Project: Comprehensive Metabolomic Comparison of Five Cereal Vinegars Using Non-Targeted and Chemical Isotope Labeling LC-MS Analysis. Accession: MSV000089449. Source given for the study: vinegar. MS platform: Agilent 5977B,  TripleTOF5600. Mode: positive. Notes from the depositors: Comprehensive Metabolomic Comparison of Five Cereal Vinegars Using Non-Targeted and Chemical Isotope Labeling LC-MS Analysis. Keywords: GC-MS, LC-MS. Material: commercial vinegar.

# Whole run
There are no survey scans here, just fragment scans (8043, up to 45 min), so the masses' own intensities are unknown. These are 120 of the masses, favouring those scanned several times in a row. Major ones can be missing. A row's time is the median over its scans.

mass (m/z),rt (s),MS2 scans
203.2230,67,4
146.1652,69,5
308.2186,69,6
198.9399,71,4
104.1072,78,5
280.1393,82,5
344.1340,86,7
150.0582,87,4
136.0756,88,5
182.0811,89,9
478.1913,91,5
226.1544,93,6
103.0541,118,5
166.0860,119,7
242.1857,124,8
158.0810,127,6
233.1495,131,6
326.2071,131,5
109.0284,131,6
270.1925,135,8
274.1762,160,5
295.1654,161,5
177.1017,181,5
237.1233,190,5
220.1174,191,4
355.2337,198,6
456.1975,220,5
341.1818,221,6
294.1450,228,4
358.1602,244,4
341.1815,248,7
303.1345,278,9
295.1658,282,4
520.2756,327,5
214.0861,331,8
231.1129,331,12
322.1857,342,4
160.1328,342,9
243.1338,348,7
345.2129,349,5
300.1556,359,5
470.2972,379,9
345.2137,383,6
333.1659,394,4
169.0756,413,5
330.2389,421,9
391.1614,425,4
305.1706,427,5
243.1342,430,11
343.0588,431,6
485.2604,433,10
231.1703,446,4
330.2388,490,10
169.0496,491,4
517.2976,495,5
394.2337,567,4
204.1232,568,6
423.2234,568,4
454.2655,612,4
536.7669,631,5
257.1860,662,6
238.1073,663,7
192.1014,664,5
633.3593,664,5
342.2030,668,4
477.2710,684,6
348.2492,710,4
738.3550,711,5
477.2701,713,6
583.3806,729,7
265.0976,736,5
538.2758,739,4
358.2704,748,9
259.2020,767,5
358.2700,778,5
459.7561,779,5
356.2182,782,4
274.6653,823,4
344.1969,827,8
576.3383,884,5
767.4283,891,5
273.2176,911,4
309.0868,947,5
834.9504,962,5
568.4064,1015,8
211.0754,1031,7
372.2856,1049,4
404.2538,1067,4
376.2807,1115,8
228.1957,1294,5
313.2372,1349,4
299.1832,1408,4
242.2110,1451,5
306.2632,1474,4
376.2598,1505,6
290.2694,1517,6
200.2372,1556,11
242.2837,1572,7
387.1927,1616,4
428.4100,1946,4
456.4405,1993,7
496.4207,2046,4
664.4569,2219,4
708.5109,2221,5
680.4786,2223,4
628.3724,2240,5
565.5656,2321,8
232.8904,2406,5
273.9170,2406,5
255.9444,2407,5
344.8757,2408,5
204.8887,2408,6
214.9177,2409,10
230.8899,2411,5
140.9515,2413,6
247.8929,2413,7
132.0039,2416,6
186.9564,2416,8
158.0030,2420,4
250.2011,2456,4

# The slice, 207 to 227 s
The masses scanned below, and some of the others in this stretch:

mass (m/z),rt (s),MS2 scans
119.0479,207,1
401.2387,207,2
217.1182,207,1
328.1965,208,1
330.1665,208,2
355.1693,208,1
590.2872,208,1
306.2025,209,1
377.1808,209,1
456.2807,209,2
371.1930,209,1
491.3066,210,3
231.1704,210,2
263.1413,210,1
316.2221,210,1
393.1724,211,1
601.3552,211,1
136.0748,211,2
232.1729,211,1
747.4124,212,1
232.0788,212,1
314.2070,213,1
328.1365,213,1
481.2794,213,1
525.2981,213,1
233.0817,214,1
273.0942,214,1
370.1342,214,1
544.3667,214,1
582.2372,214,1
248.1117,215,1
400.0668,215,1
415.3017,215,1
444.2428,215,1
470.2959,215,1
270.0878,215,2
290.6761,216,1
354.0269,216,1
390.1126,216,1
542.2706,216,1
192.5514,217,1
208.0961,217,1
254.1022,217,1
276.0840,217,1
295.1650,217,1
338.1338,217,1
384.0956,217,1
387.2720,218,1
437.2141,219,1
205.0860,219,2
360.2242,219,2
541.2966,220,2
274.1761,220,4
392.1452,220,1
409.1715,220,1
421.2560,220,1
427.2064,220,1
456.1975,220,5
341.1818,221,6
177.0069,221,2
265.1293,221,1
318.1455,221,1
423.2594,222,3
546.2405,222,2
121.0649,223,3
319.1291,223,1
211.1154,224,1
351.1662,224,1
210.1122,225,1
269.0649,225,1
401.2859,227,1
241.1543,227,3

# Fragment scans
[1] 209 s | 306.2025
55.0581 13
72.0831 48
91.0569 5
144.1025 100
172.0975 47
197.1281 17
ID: Tentative composition C13H28N3O5+. Estimated probability 0.83. Class: Carboxylic acids and derivatives.
Assigned peaks:
  197.1281 C10H17N2O2+
  172.0975 C8H14NO3+
  144.1025 C7H14NO2+

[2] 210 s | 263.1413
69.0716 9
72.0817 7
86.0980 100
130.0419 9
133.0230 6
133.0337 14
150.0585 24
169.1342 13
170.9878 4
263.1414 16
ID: The ion is C11H23N2O3S+. A better scan would help confirm this. Some main peaks are unassigned, so the spectrum may be mixed.

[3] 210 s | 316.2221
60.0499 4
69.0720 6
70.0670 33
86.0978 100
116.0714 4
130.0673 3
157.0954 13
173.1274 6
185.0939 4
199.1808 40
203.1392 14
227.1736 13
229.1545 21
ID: The ion is C15H30N3O4+. A better scan would help confirm this.

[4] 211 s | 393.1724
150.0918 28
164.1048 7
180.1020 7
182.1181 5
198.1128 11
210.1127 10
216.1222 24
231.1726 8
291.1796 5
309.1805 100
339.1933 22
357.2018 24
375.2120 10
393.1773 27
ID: Ion C16H26N4NaO6+, likely [M+Na]+ of C16H26N4O6; structure open. Another ion of the same compound would help confirm this. Estimated probability 0.81.
Assigned peaks:
  393.1773 C16H26N4NaO6+ precursor
  291.1796 C13H24N4NaO2+
  231.1726 C14H24NaO+
  210.1127 C11H16NO3+
  198.1128 C10H16NO3+
  182.1181 C10H16NO2+
  180.1020 C10H14NO2+
  164.1048 C8H15NNaO+
  150.0918 C9H12NO+

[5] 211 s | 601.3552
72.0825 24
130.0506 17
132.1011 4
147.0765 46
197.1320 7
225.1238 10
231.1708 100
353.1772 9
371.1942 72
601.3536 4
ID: Ion C27H49N6O9+, likely [M+H]+ of C27H48N6O9; structure open. Estimated probability 0.98.
Assigned peaks:
  601.3536 C27H49N6O9+ precursor
  371.1942 C16H27N4O6+
  353.1772 C11H25N6O7+
  231.1708 C11H23N2O3+
  225.1238 C11H17N2O3+
  197.1320 C15H17+
  147.0765 C5H11N2O3+
  130.0506 C5H8NO3+

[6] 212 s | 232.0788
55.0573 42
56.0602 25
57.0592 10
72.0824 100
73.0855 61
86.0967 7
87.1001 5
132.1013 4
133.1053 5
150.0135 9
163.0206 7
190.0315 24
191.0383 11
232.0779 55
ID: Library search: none. No formula scored well. Losses from the precursor: C3H6 to 190.0315.

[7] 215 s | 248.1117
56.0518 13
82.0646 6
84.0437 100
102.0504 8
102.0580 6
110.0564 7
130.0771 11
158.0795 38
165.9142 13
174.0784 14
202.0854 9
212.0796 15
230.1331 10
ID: Ion C10H18NO6+, likely [M+H]+ of C10H17NO6; structure open.

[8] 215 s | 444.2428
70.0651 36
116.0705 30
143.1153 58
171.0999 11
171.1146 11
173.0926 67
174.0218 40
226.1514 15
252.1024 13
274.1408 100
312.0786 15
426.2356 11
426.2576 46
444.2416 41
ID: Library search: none. No formula scored well. Small ions: 116.0705 C5H10NO2+, 70.0651 C4H8N+.

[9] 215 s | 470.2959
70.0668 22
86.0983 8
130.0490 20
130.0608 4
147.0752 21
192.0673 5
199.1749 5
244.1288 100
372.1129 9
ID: Ion C22H40N5O6+, likely [M+H]+ of C22H39N5O6; structure open. Estimated probability 0.93.
Assigned peaks:
  244.1288 C10H18N3O4+
  130.0608 C4H8N3O2+

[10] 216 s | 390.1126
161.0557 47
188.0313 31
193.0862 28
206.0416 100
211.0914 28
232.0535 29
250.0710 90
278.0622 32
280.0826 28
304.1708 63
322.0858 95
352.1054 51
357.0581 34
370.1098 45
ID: Tentatively Riodipine, COC(=O)C1=C(C)NC(C)=C(C(=O)OC)C1c1ccccc1OC(F)F (C18H19F2NO5, [M+Na]+). Estimated probability 0.57.
Assigned peaks:
  250.0710 C12H12NO5+
  193.0862 C11H13O3+

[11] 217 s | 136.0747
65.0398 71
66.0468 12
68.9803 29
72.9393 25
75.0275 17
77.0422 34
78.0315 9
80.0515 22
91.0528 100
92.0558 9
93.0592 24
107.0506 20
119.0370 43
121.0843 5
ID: The ion is C8H10NO+. A better scan would help confirm this.

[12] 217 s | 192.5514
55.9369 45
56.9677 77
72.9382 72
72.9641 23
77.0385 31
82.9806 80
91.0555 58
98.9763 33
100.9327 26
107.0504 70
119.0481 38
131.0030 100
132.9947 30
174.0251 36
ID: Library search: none. No formula scored well.

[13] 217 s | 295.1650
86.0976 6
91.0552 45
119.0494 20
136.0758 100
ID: C15H22N2O4, seen as [M+H]+. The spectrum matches H-Tyr-Leu-OH, CC(C)CC(NC(=O)C(N)Cc1ccc(O)cc1)C(=O)O (MSI level 2). Ambiguous: H-Tyr-Ile-OH (CCC(C)C(NC(=O)C(N)Cc1ccc(O)cc1)C(=O)O) fits too.
Assigned peaks:
  136.0758 C8H10NO+
  119.0494 C8H7O+
  91.0552 C7H7+

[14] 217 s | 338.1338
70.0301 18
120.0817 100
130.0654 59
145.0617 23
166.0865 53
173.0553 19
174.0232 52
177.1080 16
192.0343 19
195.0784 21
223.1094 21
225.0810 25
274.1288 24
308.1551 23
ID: Ion C15H20N3O6+, likely [M+H]+ of C15H19N3O6; structure open. Estimated probability 0.90.
Structure candidates for C15H19N3O6 [M+H]+, most likely first:
  Gly-Asp-Phe, NCC(=O)NC(CC(=O)O)C(=O)NC(Cc1ccccc1)C(=O)O 0.09
  Asp-Gly-Phe, NC(CC(=O)O)C(=O)NCC(=O)NC(Cc1ccccc1)C(=O)O 0.04
  none of these 0.87
Assigned peaks:
  195.0784 C12H9N3+•
  173.0553 C6H9N2O4+
  166.0865 C9H12NO2+
  145.0617 C5H9N2O3+
  130.0654 C9H8N+
  120.0817 C8H10N+

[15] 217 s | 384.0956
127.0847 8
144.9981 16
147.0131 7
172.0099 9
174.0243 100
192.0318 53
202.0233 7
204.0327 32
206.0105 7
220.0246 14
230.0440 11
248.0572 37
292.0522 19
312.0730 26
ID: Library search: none. No formula scored well. Losses from the precursor: C6H12O6 to 204.0327.

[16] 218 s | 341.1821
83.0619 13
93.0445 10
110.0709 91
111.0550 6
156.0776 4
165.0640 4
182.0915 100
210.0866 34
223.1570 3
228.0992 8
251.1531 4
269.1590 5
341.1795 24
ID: Ion C15H25N4O5+, likely [M+H]+ of C15H24N4O5; structure open. Estimated probability 0.99.
Structure candidates for C15H24N4O5 [M+H]+, most likely first:
  CC(C)CC(NC(=O)C(Cc1cnc[nH]1)NC(=O)C(C)O)C(=O)O (in silico) 0.09
  CCC(C)C(NC(=O)C(Cc1cnc[nH]1)NC(=O)C(C)O)C(=O)O (in silico) 0.03
  none of these 0.88
Assigned peaks:
  341.1795 C15H25N4O5+ precursor
  228.0992 C9H14N3O4+
  210.0866 C9H12N3O3+
  111.0550 C5H7N2O+
  110.0709 C5H8N3+
  93.0445 C5H5N2+

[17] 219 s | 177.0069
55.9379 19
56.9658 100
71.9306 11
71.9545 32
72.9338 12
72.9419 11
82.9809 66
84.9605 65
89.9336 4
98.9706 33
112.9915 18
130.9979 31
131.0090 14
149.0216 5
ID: Likely inorganic or metal-containing ion. Estimated probability 0.80.

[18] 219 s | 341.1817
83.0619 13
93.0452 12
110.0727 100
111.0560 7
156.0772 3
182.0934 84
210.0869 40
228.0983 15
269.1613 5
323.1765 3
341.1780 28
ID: Ion C15H25N4O5+, likely [M+H]+ of C15H24N4O5; structure open. Estimated probability 1.00.
Structure candidates for C15H24N4O5 [M+H]+, most likely first:
  CC(C)CC(NC(=O)C(Cc1cnc[nH]1)NC(=O)C(C)O)C(=O)O (in silico) 0.09
  CCC(C)C(NC(=O)C(Cc1cnc[nH]1)NC(=O)C(C)O)C(=O)O (in silico) 0.03
  none of these 0.88
Assigned peaks:
  269.1613 C12H21N4O3+ loss of C3H4O2
  228.0983 C9H14N3O4+
  210.0869 C9H12N3O3+
  182.0934 C8H12N3O2+
  111.0560 C5H7N2O+
  93.0452 C5H5N2+

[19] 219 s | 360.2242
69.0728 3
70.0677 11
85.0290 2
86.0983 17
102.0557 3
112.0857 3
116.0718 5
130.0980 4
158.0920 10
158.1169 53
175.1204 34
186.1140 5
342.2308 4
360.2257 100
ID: Ion C15H30N5O5+, likely [M+H]+ of C15H29N5O5; structure open. Estimated probability 0.92.
Assigned peaks:
  360.2257 C15H30N5O5+ precursor
  158.0920 C6H12N3O2+
  130.0980 C5H12N3O+
  116.0718 C5H10NO2+
  102.0557 C4H8NO2+

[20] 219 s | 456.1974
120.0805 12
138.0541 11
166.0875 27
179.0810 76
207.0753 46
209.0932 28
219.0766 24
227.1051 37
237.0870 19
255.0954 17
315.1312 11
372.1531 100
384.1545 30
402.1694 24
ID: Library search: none. No formula scored well. Small ions: 120.0805 C8H10N+.

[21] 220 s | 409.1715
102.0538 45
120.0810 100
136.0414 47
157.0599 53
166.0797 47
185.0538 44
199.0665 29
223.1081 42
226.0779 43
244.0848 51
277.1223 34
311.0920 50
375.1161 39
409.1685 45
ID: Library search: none. No formula scored well. Small ions: 120.0810 C8H10N+.

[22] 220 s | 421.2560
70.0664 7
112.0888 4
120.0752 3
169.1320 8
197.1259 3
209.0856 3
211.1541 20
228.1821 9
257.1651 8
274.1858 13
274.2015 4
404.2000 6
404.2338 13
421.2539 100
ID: Tentative composition C20H33N6O4+. This spectrum alone may not be enough to confirm it.

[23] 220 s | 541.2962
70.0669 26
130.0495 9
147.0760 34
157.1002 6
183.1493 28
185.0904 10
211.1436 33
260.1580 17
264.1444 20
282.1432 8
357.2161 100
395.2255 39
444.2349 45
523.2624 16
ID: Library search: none. No formula scored well. Small ions: 147.0760 C5H11N2O3+, 130.0495 C5H8NO3+.

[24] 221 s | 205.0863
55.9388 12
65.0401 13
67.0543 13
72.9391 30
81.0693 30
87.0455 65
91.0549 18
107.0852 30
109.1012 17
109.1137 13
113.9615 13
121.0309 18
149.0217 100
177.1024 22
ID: Tentative composition C12H13O3+. Some main peaks are unassigned, so the spectrum may be mixed.

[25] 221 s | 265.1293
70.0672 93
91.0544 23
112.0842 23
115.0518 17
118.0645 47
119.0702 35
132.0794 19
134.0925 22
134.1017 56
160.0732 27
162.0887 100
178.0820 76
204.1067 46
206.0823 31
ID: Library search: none. No formula scored well. Small ions: 119.0702 C5H11O3+, 118.0645 C8H8N+.

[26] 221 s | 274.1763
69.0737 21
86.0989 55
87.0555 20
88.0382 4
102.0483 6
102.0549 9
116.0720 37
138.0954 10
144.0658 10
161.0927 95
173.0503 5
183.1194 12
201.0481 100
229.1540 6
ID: Ion C12H24N3O4+, likely [M+H]+ of C12H23N3O4; structure open. Some main peaks are unassigned, so the spectrum may be mixed.

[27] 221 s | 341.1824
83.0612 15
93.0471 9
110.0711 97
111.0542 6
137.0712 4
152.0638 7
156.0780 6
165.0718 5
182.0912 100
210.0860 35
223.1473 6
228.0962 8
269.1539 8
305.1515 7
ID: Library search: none. No formula scored well. Small ions: 110.0711 C5H8N3+, 83.0612 C4H7N2+.

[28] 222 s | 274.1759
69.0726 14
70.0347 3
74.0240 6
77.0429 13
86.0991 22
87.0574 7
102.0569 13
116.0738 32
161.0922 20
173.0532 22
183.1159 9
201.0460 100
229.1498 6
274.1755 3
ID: Ion C12H24N3O4+, likely [M+H]+ of C12H23N3O4; structure open. Some main peaks are unassigned, so the spectrum may be mixed.

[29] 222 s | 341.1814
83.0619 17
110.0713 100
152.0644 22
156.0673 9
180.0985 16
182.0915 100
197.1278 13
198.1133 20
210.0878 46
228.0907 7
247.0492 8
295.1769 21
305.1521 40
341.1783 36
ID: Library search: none. No formula scored well. Losses from the precursor: CH2O2 to 295.1769. Small ions: 110.0713 C5H8N3+.

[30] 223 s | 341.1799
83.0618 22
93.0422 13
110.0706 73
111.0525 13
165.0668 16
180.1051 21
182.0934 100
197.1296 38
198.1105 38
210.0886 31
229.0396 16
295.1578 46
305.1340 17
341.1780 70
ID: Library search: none. No formula scored well. Small ions: 110.0706 C5H8N3+.

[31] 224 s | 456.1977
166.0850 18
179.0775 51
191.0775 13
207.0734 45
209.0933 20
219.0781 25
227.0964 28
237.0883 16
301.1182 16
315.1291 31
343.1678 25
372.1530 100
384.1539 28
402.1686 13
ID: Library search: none. No formula scored well. Losses from the precursor: 3 H2O to 402.1686.

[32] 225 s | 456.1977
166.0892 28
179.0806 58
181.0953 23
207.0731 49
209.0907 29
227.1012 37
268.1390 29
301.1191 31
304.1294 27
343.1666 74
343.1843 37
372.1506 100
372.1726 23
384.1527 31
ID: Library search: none. No formula scored well.

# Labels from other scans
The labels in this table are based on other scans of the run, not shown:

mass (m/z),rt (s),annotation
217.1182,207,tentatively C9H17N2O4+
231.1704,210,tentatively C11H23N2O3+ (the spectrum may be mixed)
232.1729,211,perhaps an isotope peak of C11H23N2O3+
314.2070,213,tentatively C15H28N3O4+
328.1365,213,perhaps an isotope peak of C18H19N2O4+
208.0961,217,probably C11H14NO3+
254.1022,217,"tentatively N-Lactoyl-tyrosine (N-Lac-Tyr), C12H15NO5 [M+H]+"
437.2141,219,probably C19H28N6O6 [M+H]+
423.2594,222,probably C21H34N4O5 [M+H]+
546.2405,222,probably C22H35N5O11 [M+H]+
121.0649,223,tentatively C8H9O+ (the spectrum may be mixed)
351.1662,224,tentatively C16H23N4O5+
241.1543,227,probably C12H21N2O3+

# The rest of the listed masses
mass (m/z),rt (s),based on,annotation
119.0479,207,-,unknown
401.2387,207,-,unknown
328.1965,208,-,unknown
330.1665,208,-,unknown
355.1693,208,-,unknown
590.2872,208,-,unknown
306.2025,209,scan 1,tentatively C13H28N3O5+
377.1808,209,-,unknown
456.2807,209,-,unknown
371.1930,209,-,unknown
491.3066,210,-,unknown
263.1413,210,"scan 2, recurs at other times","probably C11H23N2O3S+ (the spectrum may be mixed) (perhaps background, or a peak's tail)"
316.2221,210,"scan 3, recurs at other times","probably C15H30N3O4+ (perhaps background, or a peak's tail)"
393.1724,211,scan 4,probably C16H26N4O6 [M+Na]+
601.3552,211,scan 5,probably C27H48N6O9 [M+H]+
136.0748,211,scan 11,probably C8H10NO+
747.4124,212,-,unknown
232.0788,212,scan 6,unknown
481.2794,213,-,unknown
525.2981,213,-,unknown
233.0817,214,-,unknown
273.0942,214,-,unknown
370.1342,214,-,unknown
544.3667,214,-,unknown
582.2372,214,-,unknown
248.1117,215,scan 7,probably C10H17NO6 [M+H]+
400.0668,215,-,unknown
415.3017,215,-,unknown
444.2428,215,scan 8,unknown
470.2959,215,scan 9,probably C22H39N5O6 [M+H]+
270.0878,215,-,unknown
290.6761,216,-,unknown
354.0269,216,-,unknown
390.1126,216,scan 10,"tentatively Riodipine, C18H19F2NO5 [M+Na]+"
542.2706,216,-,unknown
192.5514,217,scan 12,unknown
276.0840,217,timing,probably [M+Na]+ of the molecule that gives 254.1022 (tentatively N-Lactoyl-tyrosine (N-Lac-Tyr))
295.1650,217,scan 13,"putatively H-Tyr-Leu-OH or an isomer, C15H22N2O4 [M+H]+"
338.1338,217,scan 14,probably C15H19N3O6 [M+H]+
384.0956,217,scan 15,unknown
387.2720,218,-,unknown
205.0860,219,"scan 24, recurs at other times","tentatively C12H13O3+ (the spectrum may be mixed) (perhaps background, or a peak's tail)"
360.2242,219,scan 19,probably C15H29N5O5 [M+H]+
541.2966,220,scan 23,unknown
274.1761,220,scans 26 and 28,probably C12H23N3O4 [M+H]+ (the spectrum may be mixed)
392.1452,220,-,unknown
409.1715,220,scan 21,unknown
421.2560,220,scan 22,tentatively C20H33N6O4+
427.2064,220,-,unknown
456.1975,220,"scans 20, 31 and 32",unknown
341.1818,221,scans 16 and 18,probably C15H24N4O5 [M+H]+
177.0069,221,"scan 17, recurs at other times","probably an inorganic or metal-containing ion (perhaps background, or a peak's tail)"
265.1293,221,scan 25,unknown
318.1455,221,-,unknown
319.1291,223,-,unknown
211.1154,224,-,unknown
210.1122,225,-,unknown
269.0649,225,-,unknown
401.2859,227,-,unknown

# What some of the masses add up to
- At 217 s, 2 masses probably come from one molecule, tentatively N-Lactoyl-tyrosine (N-Lac-Tyr) (C12H15NO5): 254.1022 [M+H]+ and 276.0840 [M+Na]+.